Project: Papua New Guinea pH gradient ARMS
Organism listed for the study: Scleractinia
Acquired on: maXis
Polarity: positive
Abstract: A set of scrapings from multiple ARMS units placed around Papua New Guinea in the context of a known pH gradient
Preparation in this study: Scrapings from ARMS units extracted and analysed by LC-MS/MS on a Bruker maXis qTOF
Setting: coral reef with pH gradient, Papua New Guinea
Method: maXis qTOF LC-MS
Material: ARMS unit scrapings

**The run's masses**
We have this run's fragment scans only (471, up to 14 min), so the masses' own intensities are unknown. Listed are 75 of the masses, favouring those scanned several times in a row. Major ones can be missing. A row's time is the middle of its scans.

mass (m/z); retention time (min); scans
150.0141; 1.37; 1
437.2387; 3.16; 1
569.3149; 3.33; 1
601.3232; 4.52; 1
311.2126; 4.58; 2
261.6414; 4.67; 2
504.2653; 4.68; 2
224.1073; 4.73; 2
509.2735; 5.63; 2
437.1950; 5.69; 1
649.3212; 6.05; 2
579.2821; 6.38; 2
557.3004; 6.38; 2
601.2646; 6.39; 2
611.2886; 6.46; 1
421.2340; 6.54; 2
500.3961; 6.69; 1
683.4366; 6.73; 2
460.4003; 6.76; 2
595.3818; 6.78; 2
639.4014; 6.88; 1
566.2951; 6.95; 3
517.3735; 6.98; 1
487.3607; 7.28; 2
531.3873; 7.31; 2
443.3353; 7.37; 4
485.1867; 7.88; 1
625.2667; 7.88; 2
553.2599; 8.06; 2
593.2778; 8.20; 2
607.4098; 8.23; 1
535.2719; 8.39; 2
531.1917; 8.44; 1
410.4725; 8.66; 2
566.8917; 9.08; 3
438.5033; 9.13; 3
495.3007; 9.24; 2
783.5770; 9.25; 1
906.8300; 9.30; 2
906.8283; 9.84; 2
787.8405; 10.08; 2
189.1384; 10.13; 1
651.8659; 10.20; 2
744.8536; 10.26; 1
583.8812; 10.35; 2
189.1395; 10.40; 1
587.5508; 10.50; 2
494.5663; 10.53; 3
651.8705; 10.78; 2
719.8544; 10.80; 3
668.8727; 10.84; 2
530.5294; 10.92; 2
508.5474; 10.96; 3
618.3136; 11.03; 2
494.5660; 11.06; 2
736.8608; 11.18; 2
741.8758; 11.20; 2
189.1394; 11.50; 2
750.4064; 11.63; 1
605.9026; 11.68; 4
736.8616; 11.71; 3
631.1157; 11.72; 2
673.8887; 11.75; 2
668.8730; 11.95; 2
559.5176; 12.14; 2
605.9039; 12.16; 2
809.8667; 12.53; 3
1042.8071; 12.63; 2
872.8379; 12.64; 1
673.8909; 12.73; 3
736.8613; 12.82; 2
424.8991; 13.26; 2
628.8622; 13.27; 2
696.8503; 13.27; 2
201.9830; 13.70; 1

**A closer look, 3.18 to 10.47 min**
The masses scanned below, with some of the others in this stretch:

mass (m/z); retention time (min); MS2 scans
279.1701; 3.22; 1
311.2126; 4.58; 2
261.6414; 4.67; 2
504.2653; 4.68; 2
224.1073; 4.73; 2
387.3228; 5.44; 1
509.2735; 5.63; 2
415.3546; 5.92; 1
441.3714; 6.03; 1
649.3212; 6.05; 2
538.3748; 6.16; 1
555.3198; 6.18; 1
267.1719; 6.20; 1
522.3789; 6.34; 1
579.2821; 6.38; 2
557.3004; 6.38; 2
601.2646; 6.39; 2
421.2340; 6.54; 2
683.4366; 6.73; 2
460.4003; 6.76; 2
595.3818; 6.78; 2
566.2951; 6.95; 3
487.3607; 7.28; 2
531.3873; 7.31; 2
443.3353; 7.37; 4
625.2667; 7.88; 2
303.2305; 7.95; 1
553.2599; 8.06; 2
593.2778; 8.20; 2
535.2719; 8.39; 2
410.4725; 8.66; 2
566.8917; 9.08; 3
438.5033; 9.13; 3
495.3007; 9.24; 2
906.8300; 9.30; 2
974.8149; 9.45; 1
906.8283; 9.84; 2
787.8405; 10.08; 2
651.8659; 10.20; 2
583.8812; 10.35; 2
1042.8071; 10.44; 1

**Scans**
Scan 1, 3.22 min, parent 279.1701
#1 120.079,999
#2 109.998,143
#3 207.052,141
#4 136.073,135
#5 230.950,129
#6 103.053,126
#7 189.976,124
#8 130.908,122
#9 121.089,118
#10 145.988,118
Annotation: The ion is C15H23N2O3+. Much of the strong signal is not assigned to this ion.

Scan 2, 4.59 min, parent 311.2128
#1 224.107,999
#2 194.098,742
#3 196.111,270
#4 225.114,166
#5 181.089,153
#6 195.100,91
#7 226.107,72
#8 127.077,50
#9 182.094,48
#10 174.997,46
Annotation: Best ion formula, uncertain: C20H27N2O+.
Annotated peaks:
  m/z 194.098 C14H12N+ (C6H15NO lost)
  m/z 196.111 C14H14N+ (C6H13NO lost)
  m/z 224.107 C15H14NO+ (C5H13N lost)

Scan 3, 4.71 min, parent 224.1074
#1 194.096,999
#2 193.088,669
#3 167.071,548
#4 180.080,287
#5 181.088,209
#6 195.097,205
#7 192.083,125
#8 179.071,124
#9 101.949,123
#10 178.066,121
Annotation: Likely formula C15H13NO ([M+H]+, ion C15H14NO+).
Annotated peaks:
  m/z 178.066 C13H8N+ (C2H6O lost)
  m/z 180.080 C13H10N+ (C2H4O lost)
  m/z 194.096 C14H12N+ (CH2O lost)

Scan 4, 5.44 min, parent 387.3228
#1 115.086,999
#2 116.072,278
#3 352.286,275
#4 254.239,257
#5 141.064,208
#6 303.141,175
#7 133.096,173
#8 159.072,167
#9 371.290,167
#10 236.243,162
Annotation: Best ion formula, uncertain: C21H43N2O4+.
Candidates for C21H42N2O4 [M+H]+, with the chance of each:
  0.11 CCCCCCCCCCCCCC(O)CC(=O)NCCCC(N)C(=O)O (in silico)
  0.03 CCCCCCCCCCCCC(O)CC(=O)NCCCCC(N)C(=O)O (in silico)
  0.86 not listed
Annotated peaks:
  m/z 115.086 C5H11N2O+
  m/z 116.072 C5H10NO2+
  m/z 133.096 C5H13N2O2+
  m/z 141.064 C6H9N2O2+
  m/z 352.286 C21H38NO3+ (H2O + NH3 lost)
  m/z 371.290 C20H39N2O4+ (CH4 lost)

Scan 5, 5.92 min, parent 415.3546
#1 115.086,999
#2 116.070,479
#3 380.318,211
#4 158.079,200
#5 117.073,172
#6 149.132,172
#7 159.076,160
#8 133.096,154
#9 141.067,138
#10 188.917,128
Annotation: Best ion formula, uncertain: C23H47N2O4+.
Annotated peaks:
  m/z 115.086 C5H11N2O+
  m/z 116.070 C5H10NO2+
  m/z 133.096 C5H13N2O2+
  m/z 149.132 C11H17+
  m/z 158.079 C7H12NO3+
  m/z 159.076 C6H11N2O3+
  m/z 380.318 C23H42NO3+ (H2O + NH3 lost)

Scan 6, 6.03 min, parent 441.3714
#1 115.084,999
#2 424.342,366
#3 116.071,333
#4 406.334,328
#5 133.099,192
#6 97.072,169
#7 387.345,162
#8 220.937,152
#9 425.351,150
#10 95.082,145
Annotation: Best ion formula, uncertain: C25H49N2O4+.
Candidates for C25H48N2O4 [M+H]+, with the chance of each:
  0.38 2,5-bis(decanoylamino)pentanoic acid, CCCCCCCCCC(=O)NCCCC(NC(=O)CCCCCCCCC)C(=O)O
  0.62 not listed
Annotated peaks:
  m/z 115.084 C5H11N2O+
  m/z 116.071 C5H10NO2+
  m/z 133.099 C5H13N2O2+
  m/z 387.345 C23H47O4+ (C2H2N2 lost)
  m/z 406.334 C25H44NO3+ (H2O + NH3 lost)
  m/z 424.342 C25H46NO4+ (NH3 lost)

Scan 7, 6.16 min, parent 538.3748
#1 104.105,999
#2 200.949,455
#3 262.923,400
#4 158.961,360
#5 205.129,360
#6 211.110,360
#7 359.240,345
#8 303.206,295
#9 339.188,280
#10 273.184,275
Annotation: Best ion formula, uncertain: C30H52NO7+. This scan alone may not settle the call.

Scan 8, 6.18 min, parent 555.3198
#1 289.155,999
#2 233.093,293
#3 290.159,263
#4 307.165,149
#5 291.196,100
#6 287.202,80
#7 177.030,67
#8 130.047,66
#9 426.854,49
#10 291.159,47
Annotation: The ion is C24H54NaO8P2+. This scan alone may not settle the call.

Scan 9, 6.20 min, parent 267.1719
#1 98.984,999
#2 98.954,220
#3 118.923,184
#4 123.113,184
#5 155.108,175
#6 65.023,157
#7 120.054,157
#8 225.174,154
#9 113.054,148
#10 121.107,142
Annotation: Best ion formula, uncertain: C12H28O4P+. Much of the strong signal is not assigned to this ion.

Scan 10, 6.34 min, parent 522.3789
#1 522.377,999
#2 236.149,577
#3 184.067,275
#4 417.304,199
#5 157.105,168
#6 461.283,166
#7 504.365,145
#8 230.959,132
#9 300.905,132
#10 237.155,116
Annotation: Best ion formula, uncertain: C30H52NO6+.

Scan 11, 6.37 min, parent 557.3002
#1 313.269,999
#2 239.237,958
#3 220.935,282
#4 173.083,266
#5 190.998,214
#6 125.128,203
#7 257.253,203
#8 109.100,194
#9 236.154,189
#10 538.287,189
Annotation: Tentatively the lipid SQMG 16:0 (C25H48O11S, [M+H]+).

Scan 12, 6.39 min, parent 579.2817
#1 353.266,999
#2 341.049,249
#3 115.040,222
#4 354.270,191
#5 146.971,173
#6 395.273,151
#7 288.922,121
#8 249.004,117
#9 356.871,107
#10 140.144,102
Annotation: Appears at about the same time as scan 11, and together they fit one molecule, C25H48O11S, as [M+H]+ there and [M+Na]+ here. Tentatively the lipid SQMG 16:0 (C25H48O11S, [M+Na]+).
Annotated peaks:
  m/z 115.040 C5H7O3+
  m/z 146.971 C2H4NaO4S+

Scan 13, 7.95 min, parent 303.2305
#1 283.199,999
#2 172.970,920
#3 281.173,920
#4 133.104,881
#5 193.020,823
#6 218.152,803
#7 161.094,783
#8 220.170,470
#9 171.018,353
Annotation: Best ion formula, uncertain: C20H31O2+. This scan alone may not settle the call. Much of the strong signal is not assigned to this ion.

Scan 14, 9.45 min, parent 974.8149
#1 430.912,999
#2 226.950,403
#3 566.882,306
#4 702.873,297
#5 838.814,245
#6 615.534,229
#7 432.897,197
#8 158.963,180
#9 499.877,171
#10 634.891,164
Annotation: Best ion formula, uncertain: C63H108NO6+. Much of the strong signal is not assigned to this ion.

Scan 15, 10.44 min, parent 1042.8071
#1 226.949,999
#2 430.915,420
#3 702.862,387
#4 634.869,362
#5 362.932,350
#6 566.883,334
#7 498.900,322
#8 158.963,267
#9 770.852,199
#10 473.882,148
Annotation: Best ion formula, uncertain: C64H109NNaO8+. Another ion of the same compound would help confirm this. Much of the strong signal is not assigned to this ion.

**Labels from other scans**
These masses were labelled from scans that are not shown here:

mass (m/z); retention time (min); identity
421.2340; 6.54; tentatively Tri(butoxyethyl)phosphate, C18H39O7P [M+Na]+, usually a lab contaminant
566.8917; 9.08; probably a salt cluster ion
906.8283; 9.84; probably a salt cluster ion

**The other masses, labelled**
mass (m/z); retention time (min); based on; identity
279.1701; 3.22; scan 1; probably C15H23N2O3+ (the spectrum may be mixed)
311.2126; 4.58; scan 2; tentatively C20H27N2O+
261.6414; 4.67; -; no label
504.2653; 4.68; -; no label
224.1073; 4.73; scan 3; probably C15H13NO [M+H]+
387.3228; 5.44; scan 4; tentatively C21H43N2O4+
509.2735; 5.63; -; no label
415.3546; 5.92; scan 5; tentatively C23H47N2O4+
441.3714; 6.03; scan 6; tentatively C25H49N2O4+
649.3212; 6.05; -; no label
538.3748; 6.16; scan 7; tentatively C30H52NO7+
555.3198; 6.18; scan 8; probably C24H54NaO8P2+
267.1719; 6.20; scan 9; tentatively C12H28O4P+ (the spectrum may be mixed)
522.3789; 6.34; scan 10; tentatively C30H52NO6+
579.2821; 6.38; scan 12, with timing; probably [M+Na]+ of the molecule that gives 557.3004 (tentatively SQMG 16:0)
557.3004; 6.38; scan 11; tentatively SQMG 16:0, C25H48O11S [M+H]+
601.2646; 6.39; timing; probably [M+2Na-H]+ of the molecule that gives 557.3004 (tentatively SQMG 16:0)
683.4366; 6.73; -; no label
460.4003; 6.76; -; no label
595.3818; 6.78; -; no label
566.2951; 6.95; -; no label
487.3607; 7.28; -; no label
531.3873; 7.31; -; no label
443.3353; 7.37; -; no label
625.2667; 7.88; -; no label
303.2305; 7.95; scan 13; tentatively C20H31O2+ (the spectrum may be mixed)
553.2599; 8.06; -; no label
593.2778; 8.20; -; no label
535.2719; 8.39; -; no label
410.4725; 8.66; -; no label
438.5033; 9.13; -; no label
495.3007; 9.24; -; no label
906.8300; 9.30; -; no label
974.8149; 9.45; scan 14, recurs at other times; tentatively C63H108NO6+ (the spectrum may be mixed) (perhaps background, or a peak's tail)
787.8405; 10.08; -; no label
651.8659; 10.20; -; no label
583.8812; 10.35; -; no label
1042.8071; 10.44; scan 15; tentatively C64H109NNaO8+ (the spectrum may be mixed)

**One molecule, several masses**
- At 6.38 min, 3 masses probably come from one molecule, tentatively SQMG 16:0 (C25H48O11S): 557.3004 [M+H]+, 579.2821 [M+Na]+ and 601.2646 [M+2Na-H]+.